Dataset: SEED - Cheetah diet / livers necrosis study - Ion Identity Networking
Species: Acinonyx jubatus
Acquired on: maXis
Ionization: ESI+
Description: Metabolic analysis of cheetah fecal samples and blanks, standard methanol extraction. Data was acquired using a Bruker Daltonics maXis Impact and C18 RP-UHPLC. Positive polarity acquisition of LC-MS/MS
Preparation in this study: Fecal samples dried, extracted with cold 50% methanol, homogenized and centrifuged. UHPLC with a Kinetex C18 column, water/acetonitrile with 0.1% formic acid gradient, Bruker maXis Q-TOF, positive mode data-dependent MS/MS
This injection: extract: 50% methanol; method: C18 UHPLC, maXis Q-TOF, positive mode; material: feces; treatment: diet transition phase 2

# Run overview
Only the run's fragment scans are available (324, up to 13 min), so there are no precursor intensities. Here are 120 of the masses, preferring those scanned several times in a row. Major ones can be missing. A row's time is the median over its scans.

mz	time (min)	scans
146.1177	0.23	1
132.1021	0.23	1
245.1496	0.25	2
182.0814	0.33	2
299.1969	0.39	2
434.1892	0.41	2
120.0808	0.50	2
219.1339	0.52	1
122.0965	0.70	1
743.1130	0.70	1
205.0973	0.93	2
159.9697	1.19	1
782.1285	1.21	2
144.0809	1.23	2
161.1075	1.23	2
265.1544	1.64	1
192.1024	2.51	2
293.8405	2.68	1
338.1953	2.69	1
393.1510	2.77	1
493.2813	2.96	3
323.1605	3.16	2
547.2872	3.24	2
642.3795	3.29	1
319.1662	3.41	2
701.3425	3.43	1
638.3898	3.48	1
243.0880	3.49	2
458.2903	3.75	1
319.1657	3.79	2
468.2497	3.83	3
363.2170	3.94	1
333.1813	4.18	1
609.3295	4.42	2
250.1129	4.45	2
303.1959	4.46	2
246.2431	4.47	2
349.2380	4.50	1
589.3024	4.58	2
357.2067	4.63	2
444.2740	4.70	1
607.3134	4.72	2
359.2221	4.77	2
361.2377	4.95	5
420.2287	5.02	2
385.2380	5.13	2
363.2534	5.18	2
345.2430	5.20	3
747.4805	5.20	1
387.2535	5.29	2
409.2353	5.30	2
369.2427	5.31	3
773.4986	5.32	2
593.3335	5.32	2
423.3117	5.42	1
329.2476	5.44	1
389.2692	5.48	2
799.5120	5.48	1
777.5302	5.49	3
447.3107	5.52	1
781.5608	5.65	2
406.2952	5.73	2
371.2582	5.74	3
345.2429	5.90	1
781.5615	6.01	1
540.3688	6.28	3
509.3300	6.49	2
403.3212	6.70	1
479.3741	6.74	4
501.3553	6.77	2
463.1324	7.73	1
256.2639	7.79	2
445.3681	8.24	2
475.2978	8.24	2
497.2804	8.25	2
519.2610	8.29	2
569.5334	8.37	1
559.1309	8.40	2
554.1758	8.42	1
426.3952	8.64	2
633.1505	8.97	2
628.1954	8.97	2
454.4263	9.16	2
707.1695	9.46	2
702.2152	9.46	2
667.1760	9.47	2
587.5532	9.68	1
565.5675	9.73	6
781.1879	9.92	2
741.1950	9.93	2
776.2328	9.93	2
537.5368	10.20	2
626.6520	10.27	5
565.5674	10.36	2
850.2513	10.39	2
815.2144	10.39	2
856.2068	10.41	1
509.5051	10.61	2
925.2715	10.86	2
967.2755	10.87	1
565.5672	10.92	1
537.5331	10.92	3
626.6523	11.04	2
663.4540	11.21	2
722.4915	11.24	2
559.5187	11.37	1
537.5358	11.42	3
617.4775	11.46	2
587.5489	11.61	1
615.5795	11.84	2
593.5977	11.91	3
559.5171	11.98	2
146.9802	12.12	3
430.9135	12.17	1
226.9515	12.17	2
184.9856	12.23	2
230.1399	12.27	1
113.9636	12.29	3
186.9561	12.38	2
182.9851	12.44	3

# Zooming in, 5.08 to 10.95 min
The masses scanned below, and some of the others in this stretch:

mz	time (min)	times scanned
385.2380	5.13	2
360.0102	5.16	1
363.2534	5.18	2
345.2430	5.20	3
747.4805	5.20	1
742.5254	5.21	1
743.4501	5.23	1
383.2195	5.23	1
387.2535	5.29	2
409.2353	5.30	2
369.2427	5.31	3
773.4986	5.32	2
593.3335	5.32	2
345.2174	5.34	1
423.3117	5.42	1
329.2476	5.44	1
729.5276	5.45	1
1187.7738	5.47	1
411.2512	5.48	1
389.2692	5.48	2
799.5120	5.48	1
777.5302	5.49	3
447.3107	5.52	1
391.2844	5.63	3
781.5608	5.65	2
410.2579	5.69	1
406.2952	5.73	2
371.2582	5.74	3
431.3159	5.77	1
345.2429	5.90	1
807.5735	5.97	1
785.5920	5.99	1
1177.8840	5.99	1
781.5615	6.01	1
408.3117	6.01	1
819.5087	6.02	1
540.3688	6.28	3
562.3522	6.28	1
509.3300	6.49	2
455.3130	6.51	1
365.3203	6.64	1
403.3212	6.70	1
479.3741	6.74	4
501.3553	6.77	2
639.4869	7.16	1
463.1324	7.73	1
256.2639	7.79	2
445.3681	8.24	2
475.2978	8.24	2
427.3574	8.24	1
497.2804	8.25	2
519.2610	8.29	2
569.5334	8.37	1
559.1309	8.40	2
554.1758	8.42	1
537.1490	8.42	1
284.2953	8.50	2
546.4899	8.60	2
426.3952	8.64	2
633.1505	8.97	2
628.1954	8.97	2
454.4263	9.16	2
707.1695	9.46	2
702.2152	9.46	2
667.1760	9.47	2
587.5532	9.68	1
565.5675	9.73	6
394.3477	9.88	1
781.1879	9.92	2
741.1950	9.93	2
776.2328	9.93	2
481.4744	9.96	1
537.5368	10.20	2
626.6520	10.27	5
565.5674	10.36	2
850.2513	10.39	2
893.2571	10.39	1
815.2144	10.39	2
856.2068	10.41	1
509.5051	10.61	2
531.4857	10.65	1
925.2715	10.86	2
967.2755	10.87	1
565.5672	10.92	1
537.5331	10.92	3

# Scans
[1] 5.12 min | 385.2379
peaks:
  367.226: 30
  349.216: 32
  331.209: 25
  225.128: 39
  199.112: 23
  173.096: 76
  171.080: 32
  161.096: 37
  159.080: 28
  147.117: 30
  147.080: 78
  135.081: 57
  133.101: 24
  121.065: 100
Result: C24H33O4+; most likely C24H32O4 as [M+H]+. No structure assigned.
Possible structures for C24H32O4 [M+H]+ (probability):
- CC(C=CC(=O)O)C1CCC2C3CCC4=CC(=O)C=CC4(C)C3CC(O)C12C (0.12)
- CC12C=CC(=O)C=C1CCC1C2CCC2(C)C1C1CCC1C2(O)CCC(=O)O (0.04)
- none of these (0.84)
Fragment ions:
- 121.065 C8H9O+
- 133.101 C10H13+
- 135.081 C9H11O+
- 147.080 C10H11O+
- 147.117 C11H15+
- 159.080 C11H11O+
- 161.096 C11H13O+
- 173.096 C12H13O+
- 199.112 C14H15O+
- 225.128 C16H17O+
- 349.216 C24H29O2+ loss of 2 H2O
- 367.226 C24H31O3+ loss of H2O

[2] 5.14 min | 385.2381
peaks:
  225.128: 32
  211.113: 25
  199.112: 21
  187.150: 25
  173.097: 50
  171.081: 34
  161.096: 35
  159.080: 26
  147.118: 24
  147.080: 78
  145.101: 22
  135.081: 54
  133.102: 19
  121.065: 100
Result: Composition C24H33O4+; not identified further.
Fragment ions:
- 121.065 C8H9O+
- 133.102 C10H13+
- 135.081 C9H11O+
- 145.101 C11H13+
- 147.080 C10H11O+
- 147.118 C11H15+
- 159.080 C11H11O+
- 161.096 C11H13O+
- 171.081 C12H11O+
- 173.097 C12H13O+
- 199.112 C14H15O+
- 211.113 C15H15O+
- 225.128 C16H17O+

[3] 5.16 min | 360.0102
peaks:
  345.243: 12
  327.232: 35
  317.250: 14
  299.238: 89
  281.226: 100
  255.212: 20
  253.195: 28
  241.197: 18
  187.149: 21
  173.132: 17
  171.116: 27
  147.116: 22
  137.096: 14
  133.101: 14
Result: Fragments with one fitting formula: 147.116 C11H15+, 133.101 C10H13+.

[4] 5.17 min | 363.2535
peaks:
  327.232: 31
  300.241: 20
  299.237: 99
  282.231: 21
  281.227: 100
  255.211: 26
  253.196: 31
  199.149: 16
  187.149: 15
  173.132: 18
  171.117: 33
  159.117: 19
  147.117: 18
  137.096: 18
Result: Composition C22H35O4+; not identified further.
Fragment ions:
- 137.096 C9H13O+
- 147.117 C11H15+
- 159.117 C12H15+
- 171.117 C13H15+
- 173.132 C13H17+
- 187.149 C14H19+
- 199.149 C15H19+
- 253.196 C19H25+
- 255.211 C19H27+
- 281.227 C21H29+
- 299.237 C21H31O+ loss of CH2O2 + H2O
- 327.232 C22H31O2+ loss of 2 H2O

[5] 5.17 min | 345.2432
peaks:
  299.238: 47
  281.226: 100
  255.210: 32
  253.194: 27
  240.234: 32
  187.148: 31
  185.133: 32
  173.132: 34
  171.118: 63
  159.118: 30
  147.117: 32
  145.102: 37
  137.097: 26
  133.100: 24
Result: Composition C22H33O3+; not identified further.
Fragment ions:
- 137.097 C9H13O+
- 145.102 C11H13+
- 147.117 C11H15+
- 159.118 C12H15+
- 171.118 C13H15+
- 173.132 C13H17+
- 185.133 C14H17+
- 187.148 C14H19+
- 255.210 C19H27+ loss of C3H6O3
- 281.226 C21H29+ loss of CH2O2 + H2O
- 299.238 C21H31O+ loss of CH2O2

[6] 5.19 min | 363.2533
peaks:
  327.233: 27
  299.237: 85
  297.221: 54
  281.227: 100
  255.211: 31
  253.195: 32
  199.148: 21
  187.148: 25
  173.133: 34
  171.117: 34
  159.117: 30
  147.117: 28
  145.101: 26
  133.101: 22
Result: Composition C22H35O4+; not identified further.
Fragment ions:
- 133.101 C10H13+
- 145.101 C11H13+
- 147.117 C11H15+
- 159.117 C12H15+
- 171.117 C13H15+
- 173.133 C13H17+
- 187.148 C14H19+
- 199.148 C15H19+
- 253.195 C19H25+
- 255.211 C19H27+
- 281.227 C21H29+
- 297.221 C21H29O+
- 299.237 C21H31O+ loss of CH2O2 + H2O
- 327.233 C22H31O2+ loss of 2 H2O

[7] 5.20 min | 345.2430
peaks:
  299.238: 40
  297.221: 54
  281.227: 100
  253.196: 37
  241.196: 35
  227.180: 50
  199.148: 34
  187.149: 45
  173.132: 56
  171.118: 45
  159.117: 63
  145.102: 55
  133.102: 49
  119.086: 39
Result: Composition C22H33O3+; not identified further.
Fragment ions:
- 119.086 C9H11+
- 133.102 C10H13+
- 145.102 C11H13+
- 159.117 C12H15+
- 171.118 C13H15+
- 187.149 C14H19+
- 199.148 C15H19+
- 227.180 C17H23+
- 241.196 C18H25+
- 253.196 C19H25+ loss of C3H8O3
- 281.227 C21H29+ loss of CH2O2 + H2O
- 299.238 C21H31O+ loss of CH2O2

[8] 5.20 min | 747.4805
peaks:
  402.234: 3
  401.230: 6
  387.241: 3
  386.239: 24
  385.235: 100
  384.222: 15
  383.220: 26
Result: Tentative composition C44H68NaO8+.
Fragment ions:
- 383.220 C22H32NaO4+
- 385.235 C22H34NaO4+
- 401.230 C22H34NaO5+

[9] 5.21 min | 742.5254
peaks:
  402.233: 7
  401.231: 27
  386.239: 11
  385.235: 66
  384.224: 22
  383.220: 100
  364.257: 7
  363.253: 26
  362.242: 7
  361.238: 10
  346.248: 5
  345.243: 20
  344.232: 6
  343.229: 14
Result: Tentative composition C44H72NO8+. This ion alone may not settle the call.

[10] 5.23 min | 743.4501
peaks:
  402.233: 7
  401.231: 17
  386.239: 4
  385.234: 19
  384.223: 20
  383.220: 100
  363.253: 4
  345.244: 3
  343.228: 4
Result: C44H64NaO8+; most likely C22H32O4 as [2M+Na]+. No structure assigned. This ion alone may not settle the call.
Fragment ions:
- 343.228 C22H31O3+
- 363.253 C22H35O4+
- 383.220 C22H32NaO4+
- 385.234 C22H34NaO4+
- 401.231 C22H34NaO5+

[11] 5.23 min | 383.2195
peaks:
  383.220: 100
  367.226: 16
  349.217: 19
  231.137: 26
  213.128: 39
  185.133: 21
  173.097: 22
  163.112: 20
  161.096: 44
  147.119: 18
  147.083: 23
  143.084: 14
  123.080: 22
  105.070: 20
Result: Elutes with scan 10, and the two masses fit one molecule, C22H32O4, as [2M+Na]+ there and [M+Na]+ here. The ion is then C22H32NaO4+.
Fragment ions:
- 105.070 C8H9+
- 123.080 C8H11O+
- 161.096 C11H13O+
- 163.112 C11H15O+
- 173.097 C12H13O+
- 185.133 C14H17+
- 213.128 C15H17O+
- 383.220 C22H32NaO4+ precursor

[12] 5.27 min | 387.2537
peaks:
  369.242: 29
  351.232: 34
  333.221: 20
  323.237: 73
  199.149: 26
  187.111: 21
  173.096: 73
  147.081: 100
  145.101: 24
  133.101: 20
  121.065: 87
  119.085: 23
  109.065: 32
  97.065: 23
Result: Composition C24H35O4+; not identified further.
Fragment ions:
- 97.065 C6H9O+
- 109.065 C7H9O+
- 119.085 C9H11+
- 121.065 C8H9O+
- 133.101 C10H13+
- 145.101 C11H13+
- 147.081 C10H11O+
- 173.096 C12H13O+
- 187.111 C13H15O+
- 199.149 C15H19+
- 323.237 C23H31O+ loss of CH2O2 + H2O
- 333.221 C24H29O+ loss of 3 H2O
- 351.232 C24H31O2+ loss of 2 H2O
- 369.242 C24H33O3+ loss of H2O

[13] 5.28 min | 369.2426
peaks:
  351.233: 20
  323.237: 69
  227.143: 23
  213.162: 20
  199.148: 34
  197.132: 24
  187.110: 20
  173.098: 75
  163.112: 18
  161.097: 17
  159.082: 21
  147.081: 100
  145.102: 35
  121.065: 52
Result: Composition C24H33O3+; not identified further.
Possible structures (probability):
- 3-Oxochola-1,4,6-trien-24-oic acid, CC(CCC(=O)O)C1CCC2C3C=CC4=CC(=O)C=CC4(C)C3CCC12C as [M+H]+ (0.17)
- 7alpha-Hydroxy-3-oxochola-1,4-dien-24-oic Acid, CC(CCC(=O)O)C1CCC2C3C(O)CC4=CC(=O)C=CC4(C)C3CCC12C as [M+H-H2O]+ (0.05)
- none of these (0.78)
Fragment ions:
- 121.065 C8H9O+
- 145.102 C11H13+
- 147.081 C10H11O+
- 161.097 C11H13O+
- 163.112 C11H15O+
- 197.132 C15H17+
- 199.148 C15H19+
- 227.143 C16H19O+
- 323.237 C23H31O+ loss of CH2O2
- 351.233 C24H31O2+ loss of H2O

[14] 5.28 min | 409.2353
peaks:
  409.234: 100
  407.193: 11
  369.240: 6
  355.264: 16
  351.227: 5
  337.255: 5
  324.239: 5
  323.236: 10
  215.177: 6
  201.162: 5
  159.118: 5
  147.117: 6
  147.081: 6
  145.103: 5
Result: Composition C24H34NaO4+; not identified further.
Possible structures for C24H34O4 [M+Na]+ (probability):
- Bufalin, CC12CCC(O)CC1CCC1C2CCC2(C)C(c3ccc(=O)oc3)CCC12O (0.35)
- none of these (0.65)
Fragment ions:
- 147.081 C10H11O+
- 147.117 C11H15+
- 159.118 C12H15+
- 323.236 C21H32NaO+ loss of C3H2O3
- 409.234 C24H34NaO4+ precursor

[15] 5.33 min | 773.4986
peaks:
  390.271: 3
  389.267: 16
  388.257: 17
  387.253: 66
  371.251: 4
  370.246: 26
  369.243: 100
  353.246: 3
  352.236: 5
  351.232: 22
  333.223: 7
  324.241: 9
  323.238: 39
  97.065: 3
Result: Composition C48H69O8+; not identified further.
Fragment ions:
- 323.238 C23H31O+
- 351.232 C24H31O2+
- 369.243 C24H33O3+
- 387.253 C24H35O4+

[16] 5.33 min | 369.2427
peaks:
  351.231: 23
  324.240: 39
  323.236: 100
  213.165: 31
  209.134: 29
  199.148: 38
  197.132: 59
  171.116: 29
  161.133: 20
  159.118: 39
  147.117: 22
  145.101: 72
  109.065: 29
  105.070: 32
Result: Composition C24H33O3+; not identified further.
Possible structures for C24H34O4 [M+H-H2O]+ (probability):
- 3,12-Dioxochol-4-en-24-oic Acid, CC(CCC(=O)O)C1CCC2C3CCC4=CC(=O)CCC4(C)C3CC(=O)C12C (0.17)
- none of these (0.83)
Fragment ions:
- 105.070 C8H9+
- 109.065 C7H9O+
- 145.101 C11H13+
- 147.117 C11H15+
- 159.118 C12H15+
- 161.133 C12H17+
- 197.132 C15H17+
- 199.148 C15H19+
- 213.165 C16H21+
- 323.236 C23H31O+ loss of CH2O2

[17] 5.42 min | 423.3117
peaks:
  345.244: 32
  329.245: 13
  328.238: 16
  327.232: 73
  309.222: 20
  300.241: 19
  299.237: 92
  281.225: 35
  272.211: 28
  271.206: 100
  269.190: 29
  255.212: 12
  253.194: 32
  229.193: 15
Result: Tentative formulas, best first: C25H43O5+ 0.10.

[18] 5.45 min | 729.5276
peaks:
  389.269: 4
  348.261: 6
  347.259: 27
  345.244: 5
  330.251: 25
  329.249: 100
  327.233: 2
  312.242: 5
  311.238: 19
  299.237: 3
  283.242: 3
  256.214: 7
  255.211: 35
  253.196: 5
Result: Tentative composition C44H73O8+.
Possible structures for C22H36O4 [2M+H]+ (probability):
- Bis-nor-chenodeoxycholic-acid, CC(C(=O)O)C1CCC2C3C(O)CC4CC(O)CCC4(C)C3CCC12C (0.15)
- Dinordeoxycholic acid, CC(C(=O)O)C1CCC2C3CCC4CC(O)CCC4(C)C3CC(O)C12C (0.10)
- CC1CC2C(C(O)CC3CC(O)CCC32C)C2CCC(C(C)C(=O)O)C12 (0.04)
- none of these (0.71)
Fragment ions:
- 253.196 C19H25+
- 255.211 C19H27+
- 311.238 C22H31O+
- 329.249 C22H33O2+
- 345.244 C22H33O3+
- 347.259 C22H35O3+

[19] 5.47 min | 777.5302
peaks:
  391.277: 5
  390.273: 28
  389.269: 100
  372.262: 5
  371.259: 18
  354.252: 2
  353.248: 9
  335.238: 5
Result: Tentative composition C48H73O8+.
Fragment ions:
- 335.238 C24H31O+
- 353.248 C24H33O2+
- 371.259 C24H35O3+
- 389.269 C24H37O4+

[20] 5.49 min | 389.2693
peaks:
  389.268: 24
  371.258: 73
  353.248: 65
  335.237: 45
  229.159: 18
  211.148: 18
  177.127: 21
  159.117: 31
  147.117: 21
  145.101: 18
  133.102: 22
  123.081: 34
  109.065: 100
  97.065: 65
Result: Composition C24H37O4+; not identified further.
Fragment ions:
- 97.065 C6H9O+
- 109.065 C7H9O+
- 123.081 C8H11O+
- 133.102 C10H13+
- 145.101 C11H13+
- 147.117 C11H15+
- 159.117 C12H15+
- 177.127 C12H17O+
- 211.148 C16H19+
- 229.159 C16H21O+
- 335.237 C24H31O+ loss of 3 H2O
- 353.248 C24H33O2+ loss of 2 H2O
- 371.258 C24H35O3+ loss of H2O
- 389.268 C24H37O4+ precursor

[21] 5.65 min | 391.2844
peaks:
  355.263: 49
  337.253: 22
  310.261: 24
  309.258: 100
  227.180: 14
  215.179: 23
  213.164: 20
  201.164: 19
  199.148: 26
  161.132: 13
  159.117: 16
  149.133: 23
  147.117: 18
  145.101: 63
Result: C24H38O4, seen as [M+H]+. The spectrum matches 12-Ketolithocholic acid, CC(CCC(=O)O)C1CCC2C3CCC4CC(O)CCC4(C)C3CC(=O)C12C (MSI level 2).
Fragment ions:
- 145.101 C11H13+
- 147.117 C11H15+
- 149.133 C11H17+
- 159.117 C12H15+
- 161.132 C12H17+
- 199.148 C15H19+
- 201.164 C15H21+
- 213.164 C16H21+
- 215.179 C16H23+
- 227.180 C17H23+
- 309.258 C23H33+
- 337.253 C24H33O+ loss of 3 H2O
- 355.263 C24H35O2+ loss of 2 H2O

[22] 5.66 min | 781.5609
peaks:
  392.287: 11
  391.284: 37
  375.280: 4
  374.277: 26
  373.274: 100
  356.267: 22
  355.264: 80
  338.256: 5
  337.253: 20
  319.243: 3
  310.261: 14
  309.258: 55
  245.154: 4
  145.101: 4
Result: Comes out with scan 21, and together they fit one molecule, C24H38O4, as [M+H]+ there and [2M+H]+ here. The ion is then C48H77O8+.
Fragment ions:
- 309.258 C23H33+
- 337.253 C24H33O+
- 355.264 C24H35O2+
- 373.274 C24H37O3+
- 391.284 C24H39O4+

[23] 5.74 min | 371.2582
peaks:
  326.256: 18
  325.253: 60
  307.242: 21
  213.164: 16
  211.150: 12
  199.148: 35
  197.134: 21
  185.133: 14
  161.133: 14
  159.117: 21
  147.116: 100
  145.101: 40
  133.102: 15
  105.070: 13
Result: Composition C24H35O3+; not identified further. Class: Steroids and steroid derivatives.
Fragment ions:
- 105.070 C8H9+
- 133.102 C10H13+
- 145.101 C11H13+
- 147.116 C11H15+
- 159.117 C12H15+
- 161.133 C12H17+
- 185.133 C14H17+
- 197.134 C15H17+
- 199.148 C15H19+
- 213.164 C16H21+
- 307.242 C23H31+ loss of CH2O2 + H2O
- 325.253 C23H33O+ loss of CH2O2

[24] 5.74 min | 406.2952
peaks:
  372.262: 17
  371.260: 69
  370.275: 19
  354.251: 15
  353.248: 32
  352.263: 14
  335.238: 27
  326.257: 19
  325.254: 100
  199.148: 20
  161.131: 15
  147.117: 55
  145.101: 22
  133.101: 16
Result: C24H40NO4+; most likely C24H36O4 as [M+NH4]+. No structure assigned.
Possible structures for C24H36O4 [M+NH4]+ (probability):
- 3,12-Diketocholanic acid, CC(CCC(=O)O)C1CCC2C3CCC4CC(=O)CCC4(C)C3CC(=O)C12C (0.45)
- 3,7-Diketocholanic acid, CC(CCC(=O)O)C1CCC2C3C(=O)CC4CC(=O)CCC4(C)C3CCC12C (0.07)
- none of these (0.48)
Fragment ions:
- 133.101 C10H13+
- 145.101 C11H13+
- 147.117 C11H15+
- 199.148 C15H19+
- 325.254 C23H33O+
- 335.238 C24H31O+
- 352.263 C24H34NO+ loss of 3 H2O
- 353.248 C24H33O2+ loss of 2 H2O + NH3
- 370.275 C24H36NO2+ loss of 2 H2O
- 371.260 C24H35O3+ loss of H2O + NH3

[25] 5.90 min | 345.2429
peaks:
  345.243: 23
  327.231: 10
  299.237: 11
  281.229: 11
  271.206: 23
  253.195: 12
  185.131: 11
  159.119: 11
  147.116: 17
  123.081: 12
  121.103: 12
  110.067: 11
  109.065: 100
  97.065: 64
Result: Losses from the precursor: CH2O2 to 299.237. Tentative formulas, best first: C22H33O3+ 0.95. If C22H33O3+: assigned ions: 299.237 C21H31O+, 271.206 C19H27O+, 253.195 C19H25+, 147.116 C11H15+, 123.081 C8H11O+, 109.065 C7H9O+, 97.065 C6H9O+.

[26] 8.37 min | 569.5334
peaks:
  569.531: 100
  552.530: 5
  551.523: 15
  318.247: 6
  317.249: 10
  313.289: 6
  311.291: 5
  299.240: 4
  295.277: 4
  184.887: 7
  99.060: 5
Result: Likely inorganic or metal-containing ion.

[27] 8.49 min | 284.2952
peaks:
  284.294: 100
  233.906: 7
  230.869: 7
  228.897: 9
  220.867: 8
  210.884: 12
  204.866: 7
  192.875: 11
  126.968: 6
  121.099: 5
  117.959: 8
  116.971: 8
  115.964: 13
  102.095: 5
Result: Tentative composition C18H38NO+.

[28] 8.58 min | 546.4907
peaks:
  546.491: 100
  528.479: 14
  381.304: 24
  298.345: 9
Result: Composition C35H64NO3+; not identified further. A better scan would help confirm this.

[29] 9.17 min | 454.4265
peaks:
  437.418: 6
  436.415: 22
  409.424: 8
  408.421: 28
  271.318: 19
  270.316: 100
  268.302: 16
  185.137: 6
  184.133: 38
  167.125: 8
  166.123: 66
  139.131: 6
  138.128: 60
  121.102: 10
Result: Tentatively 10-(octadecylamino)-10-oxodecanoic acid, CCCCCCCCCCCCCCCCCCNC(=O)CCCCCCCCC(=O)O or a related isomer (C28H55NO3, [M+H]+).
Fragment ions:
- 121.102 C9H13+
- 138.128 C9H16N+
- 166.123 C10H16NO+
- 184.133 C10H18NO2+
- 270.316 C18H40N+
- 408.421 C27H54NO+ loss of CH2O2
- 436.415 C28H54NO2+ loss of H2O

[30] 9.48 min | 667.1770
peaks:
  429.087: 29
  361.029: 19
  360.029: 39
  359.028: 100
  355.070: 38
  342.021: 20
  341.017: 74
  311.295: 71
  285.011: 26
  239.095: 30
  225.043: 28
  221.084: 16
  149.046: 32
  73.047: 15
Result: Likely siloxane background ion.

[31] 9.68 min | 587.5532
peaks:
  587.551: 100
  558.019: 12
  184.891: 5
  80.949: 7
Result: Likely inorganic or metal-containing ion.

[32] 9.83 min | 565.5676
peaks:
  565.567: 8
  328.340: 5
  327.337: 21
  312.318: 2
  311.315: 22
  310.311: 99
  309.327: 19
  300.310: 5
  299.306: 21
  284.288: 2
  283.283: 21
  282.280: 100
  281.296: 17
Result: [M+H]+ of C36H72N2O2; probably N-[2-(hexadecanoylamino)ethyl]octadecanamide, CCCCCCCCCCCCCCCCCC(=O)NCCNC(=O)CCCCCCCCCCCCCCC or a near isomer.
Fragment ions:
- 281.296 C18H37N2+
- 282.280 C18H36NO+
- 299.306 C18H39N2O+
- 309.327 C20H41N2+
- 310.311 C20H40NO+
- 327.337 C20H43N2O+
- 565.567 C36H73N2O2+ precursor

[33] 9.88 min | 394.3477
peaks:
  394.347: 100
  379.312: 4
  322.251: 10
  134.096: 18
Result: Composition C28H44N+; not identified further. A better scan would help confirm this.

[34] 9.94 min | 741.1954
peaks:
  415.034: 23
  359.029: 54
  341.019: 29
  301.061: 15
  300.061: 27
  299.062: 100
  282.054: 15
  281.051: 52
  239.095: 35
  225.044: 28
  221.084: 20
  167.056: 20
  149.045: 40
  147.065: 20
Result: Fragments with one fitting formula: 167.056 C6H7N4O2+, 149.045 C5H9O5+, 147.065 C6H11O4+.

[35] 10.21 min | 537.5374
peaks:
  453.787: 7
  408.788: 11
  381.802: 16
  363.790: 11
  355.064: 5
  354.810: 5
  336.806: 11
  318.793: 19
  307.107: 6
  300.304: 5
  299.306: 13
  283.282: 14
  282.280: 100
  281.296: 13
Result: Tentatively N-[2-(hexadecanoylamino)ethyl]hexadecanamide, CCCCCCCCCCCCCCCC(=O)NCCNC(=O)CCCCCCCCCCCCCCC or a related isomer (C34H68N2O2, [M+H]+).
Fragment ions:
- 281.296 C18H37N2+
- 282.280 C18H36NO+
- 299.306 C18H39N2O+

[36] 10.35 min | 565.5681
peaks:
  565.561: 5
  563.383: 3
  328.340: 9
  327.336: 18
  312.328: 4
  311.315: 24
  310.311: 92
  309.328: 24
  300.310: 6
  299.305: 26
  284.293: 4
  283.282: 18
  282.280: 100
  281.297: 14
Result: [M+H]+ of C36H72N2O2; probably N-[2-(hexadecanoylamino)ethyl]octadecanamide, CCCCCCCCCCCCCCCCCC(=O)NCCNC(=O)CCCCCCCCCCCCCCC or a near isomer.
Fragment ions:
- 282.280 C18H36NO+
- 299.305 C18H39N2O+
- 309.328 C20H41N2+
- 310.311 C20H40NO+
- 327.336 C20H43N2O+

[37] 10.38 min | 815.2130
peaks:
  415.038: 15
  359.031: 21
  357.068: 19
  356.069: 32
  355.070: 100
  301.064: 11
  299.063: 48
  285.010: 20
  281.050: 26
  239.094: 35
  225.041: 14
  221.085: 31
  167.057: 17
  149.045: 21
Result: Fragments with one fitting formula: 167.057 C6H7N4O2+, 149.045 C5H9O5+.

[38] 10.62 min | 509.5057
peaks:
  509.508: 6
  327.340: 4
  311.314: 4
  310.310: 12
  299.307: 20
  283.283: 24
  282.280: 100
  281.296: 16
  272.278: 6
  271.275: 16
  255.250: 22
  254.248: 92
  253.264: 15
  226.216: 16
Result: Tentatively N-[2-(tetradecanoylamino)ethyl]hexadecanamide, CCCCCCCCCCCCCCCC(=O)NCCNC(=O)CCCCCCCCCCCCC or a related isomer (C32H64N2O2, [M+H]+).
Fragment ions:
- 226.216 C14H28NO+
- 253.264 C16H33N2+
- 254.248 C16H32NO+
- 271.275 C16H35N2O+
- 281.296 C18H37N2+
- 282.280 C18H36NO+
- 299.307 C18H39N2O+
- 310.310 C20H40NO+
- 509.508 C32H65N2O2+ precursor

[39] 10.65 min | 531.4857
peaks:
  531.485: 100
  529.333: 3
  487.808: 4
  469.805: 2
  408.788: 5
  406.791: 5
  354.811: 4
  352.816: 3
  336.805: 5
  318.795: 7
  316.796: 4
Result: Comes out with scan 38, and the two masses fit one molecule, C32H64N2O2, as [M+H]+ there and [M+Na]+ here. That would make the ion C32H64N2NaO2+.

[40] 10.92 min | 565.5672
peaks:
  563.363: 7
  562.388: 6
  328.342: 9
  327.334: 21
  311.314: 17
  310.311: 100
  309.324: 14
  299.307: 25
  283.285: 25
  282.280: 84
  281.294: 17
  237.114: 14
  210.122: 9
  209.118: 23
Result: [M+H]+ of C36H72N2O2; probably N-[2-(hexadecanoylamino)ethyl]octadecanamide, CCCCCCCCCCCCCCCCCC(=O)NCCNC(=O)CCCCCCCCCCCCCCC or a near isomer. A better scan would help confirm this.
Fragment ions:
- 282.280 C18H36NO+
- 310.311 C20H40NO+

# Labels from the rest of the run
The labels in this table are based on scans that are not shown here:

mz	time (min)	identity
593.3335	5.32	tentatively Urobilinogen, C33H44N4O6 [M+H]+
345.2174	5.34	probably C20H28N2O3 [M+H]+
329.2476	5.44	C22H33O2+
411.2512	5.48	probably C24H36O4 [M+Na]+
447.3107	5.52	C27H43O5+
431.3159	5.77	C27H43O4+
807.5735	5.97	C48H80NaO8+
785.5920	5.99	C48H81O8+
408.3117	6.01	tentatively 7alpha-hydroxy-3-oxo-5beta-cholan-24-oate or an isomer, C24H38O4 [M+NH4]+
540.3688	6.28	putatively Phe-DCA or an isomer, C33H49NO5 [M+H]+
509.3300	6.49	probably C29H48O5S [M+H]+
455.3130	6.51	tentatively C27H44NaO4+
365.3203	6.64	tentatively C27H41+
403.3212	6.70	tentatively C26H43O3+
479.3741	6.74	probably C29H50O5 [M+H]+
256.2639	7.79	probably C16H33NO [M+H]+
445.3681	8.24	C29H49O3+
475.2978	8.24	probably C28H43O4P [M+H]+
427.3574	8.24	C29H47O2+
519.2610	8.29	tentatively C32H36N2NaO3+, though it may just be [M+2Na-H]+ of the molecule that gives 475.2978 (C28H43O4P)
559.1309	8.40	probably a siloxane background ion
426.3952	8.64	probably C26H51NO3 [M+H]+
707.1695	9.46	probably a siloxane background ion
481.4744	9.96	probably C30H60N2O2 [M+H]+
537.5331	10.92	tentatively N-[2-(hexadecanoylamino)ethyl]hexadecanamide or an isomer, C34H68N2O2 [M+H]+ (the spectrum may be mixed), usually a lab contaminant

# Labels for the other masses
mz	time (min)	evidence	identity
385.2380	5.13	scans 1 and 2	probably C24H32O4 [M+H]+
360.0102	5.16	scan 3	not assigned
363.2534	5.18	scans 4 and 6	C22H35O4+
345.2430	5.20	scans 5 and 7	C22H33O3+
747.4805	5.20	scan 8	tentatively C44H68NaO8+
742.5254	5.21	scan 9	tentatively C44H72NO8+
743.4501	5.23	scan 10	probably C22H32O4 [2M+Na]+
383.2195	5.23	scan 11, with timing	probably [M+Na]+ of the molecule that gives 743.4501 (C22H32O4)
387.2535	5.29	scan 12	C24H35O4+
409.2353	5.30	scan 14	C24H34NaO4+
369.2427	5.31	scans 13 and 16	C24H33O3+
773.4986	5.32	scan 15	C48H69O8+
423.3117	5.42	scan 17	not assigned
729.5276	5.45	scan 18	tentatively C44H73O8+
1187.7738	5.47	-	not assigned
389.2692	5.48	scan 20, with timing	probably [M+H]+ of the molecule that gives 411.2512 (C24H36O4)
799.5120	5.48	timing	probably [2M+Na]+ of the molecule that gives 411.2512 (C24H36O4)
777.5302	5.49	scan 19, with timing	probably [2M+H]+ of the molecule that gives 411.2512 (C24H36O4)
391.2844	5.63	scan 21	putatively 12-Ketolithocholic acid, C24H38O4 [M+H]+
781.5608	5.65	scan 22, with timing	probably [2M+H]+ of the molecule that gives 391.2844 (putatively 12-Ketolithocholic acid)
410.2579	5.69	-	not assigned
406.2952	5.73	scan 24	probably C24H36O4 [M+NH4]+
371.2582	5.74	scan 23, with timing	probably [M+H-H2O]+ of the molecule that gives 406.2952 (C24H36O4)
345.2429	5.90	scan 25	not assigned
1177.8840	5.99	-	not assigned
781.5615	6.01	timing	probably [2M+H]+ of the molecule that gives 408.3117 (tentatively 7alpha-hydroxy-3-oxo-5beta-cholan-24-oate or an isomer)
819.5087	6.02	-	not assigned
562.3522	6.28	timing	probably [M+Na]+ of the molecule that gives 540.3688 (putatively Phe-DCA or an isomer)
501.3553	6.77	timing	probably [M+Na]+ of the molecule that gives 479.3741 (C29H50O5)
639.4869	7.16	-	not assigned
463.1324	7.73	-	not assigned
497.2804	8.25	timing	probably [M+Na]+ of the molecule that gives 475.2978 (C28H43O4P)
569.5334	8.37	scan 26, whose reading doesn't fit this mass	not assigned
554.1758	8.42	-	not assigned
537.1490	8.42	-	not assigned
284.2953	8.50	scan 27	tentatively C18H38NO+
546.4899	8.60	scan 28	probably C35H64NO3+
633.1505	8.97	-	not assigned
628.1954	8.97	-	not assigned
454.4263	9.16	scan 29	tentatively 10-(octadecylamino)-10-oxodecanoic acid or an isomer, C28H55NO3 [M+H]+, usually a lab contaminant
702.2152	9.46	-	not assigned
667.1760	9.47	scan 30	probably a siloxane background ion
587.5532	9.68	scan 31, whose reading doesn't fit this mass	not assigned
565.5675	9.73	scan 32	likely N-[2-(hexadecanoylamino)ethyl]octadecanamide or an isomer, C36H72N2O2 [M+H]+, usually a lab contaminant
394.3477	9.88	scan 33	probably C28H44N+
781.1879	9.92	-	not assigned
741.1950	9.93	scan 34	not assigned
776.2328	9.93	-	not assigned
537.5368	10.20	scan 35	tentatively N-[2-(hexadecanoylamino)ethyl]hexadecanamide or an isomer, C34H68N2O2 [M+H]+, usually a lab contaminant
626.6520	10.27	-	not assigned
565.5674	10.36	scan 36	likely N-[2-(hexadecanoylamino)ethyl]octadecanamide or an isomer, C36H72N2O2 [M+H]+, usually a lab contaminant
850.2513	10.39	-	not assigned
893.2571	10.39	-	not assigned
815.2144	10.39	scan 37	not assigned
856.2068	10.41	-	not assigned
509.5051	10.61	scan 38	tentatively N-[2-(tetradecanoylamino)ethyl]hexadecanamide or an isomer, C32H64N2O2 [M+H]+, usually a lab contaminant
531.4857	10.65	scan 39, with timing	probably [M+Na]+ of the molecule that gives 509.5051 (C32H64N2O2), usually a lab contaminant
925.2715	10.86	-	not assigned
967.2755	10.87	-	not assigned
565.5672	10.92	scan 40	likely N-[2-(hexadecanoylamino)ethyl]octadecanamide or an isomer, C36H72N2O2 [M+H]+, usually a lab contaminant

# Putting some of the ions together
- At 5.23 min, 2 masses probably come from one molecule, C22H32O4: 743.4501 [2M+Na]+ and 383.2195 [M+Na]+.
- At 5.48 min, 4 masses probably come from one molecule, C24H36O4: 411.2512 [M+Na]+, 389.2692 [M+H]+, 777.5302 [2M+H]+ and 799.5120 [2M+Na]+.
- At 5.63 min, 2 masses probably come from one molecule, putatively 12-Ketolithocholic acid (C24H38O4): 391.2844 [M+H]+ and 781.5608 [2M+H]+.
- At 5.73 min, 2 masses probably come from one molecule, C24H36O4: 406.2952 [M+NH4]+ and 371.2582 [M+H-H2O]+.
- At 6.01 min, 2 masses probably come from one molecule, tentatively 7alpha-hydroxy-3-oxo-5beta-cholan-24-oate or an isomer (C24H38O4): 408.3117 [M+NH4]+ and 781.5615 [2M+H]+.
- At 6.28 min, 2 masses probably come from one molecule, putatively Phe-DCA or an isomer (C33H49NO5): 540.3688 [M+H]+ and 562.3522 [M+Na]+.
- At 6.74 min, 2 masses probably come from one molecule, C29H50O5: 479.3741 [M+H]+ and 501.3553 [M+Na]+.
- At 8.24 min, 2 masses probably come from one molecule, C28H43O4P: 475.2978 [M+H]+ and 497.2804 [M+Na]+.
- At 10.61 min, 2 masses probably come from one molecule, tentatively N-[2-(tetradecanoylamino)ethyl]hexadecanamide or an isomer (C32H64N2O2), usually a lab contaminant: 509.5051 [M+H]+ and 531.4857 [M+Na]+.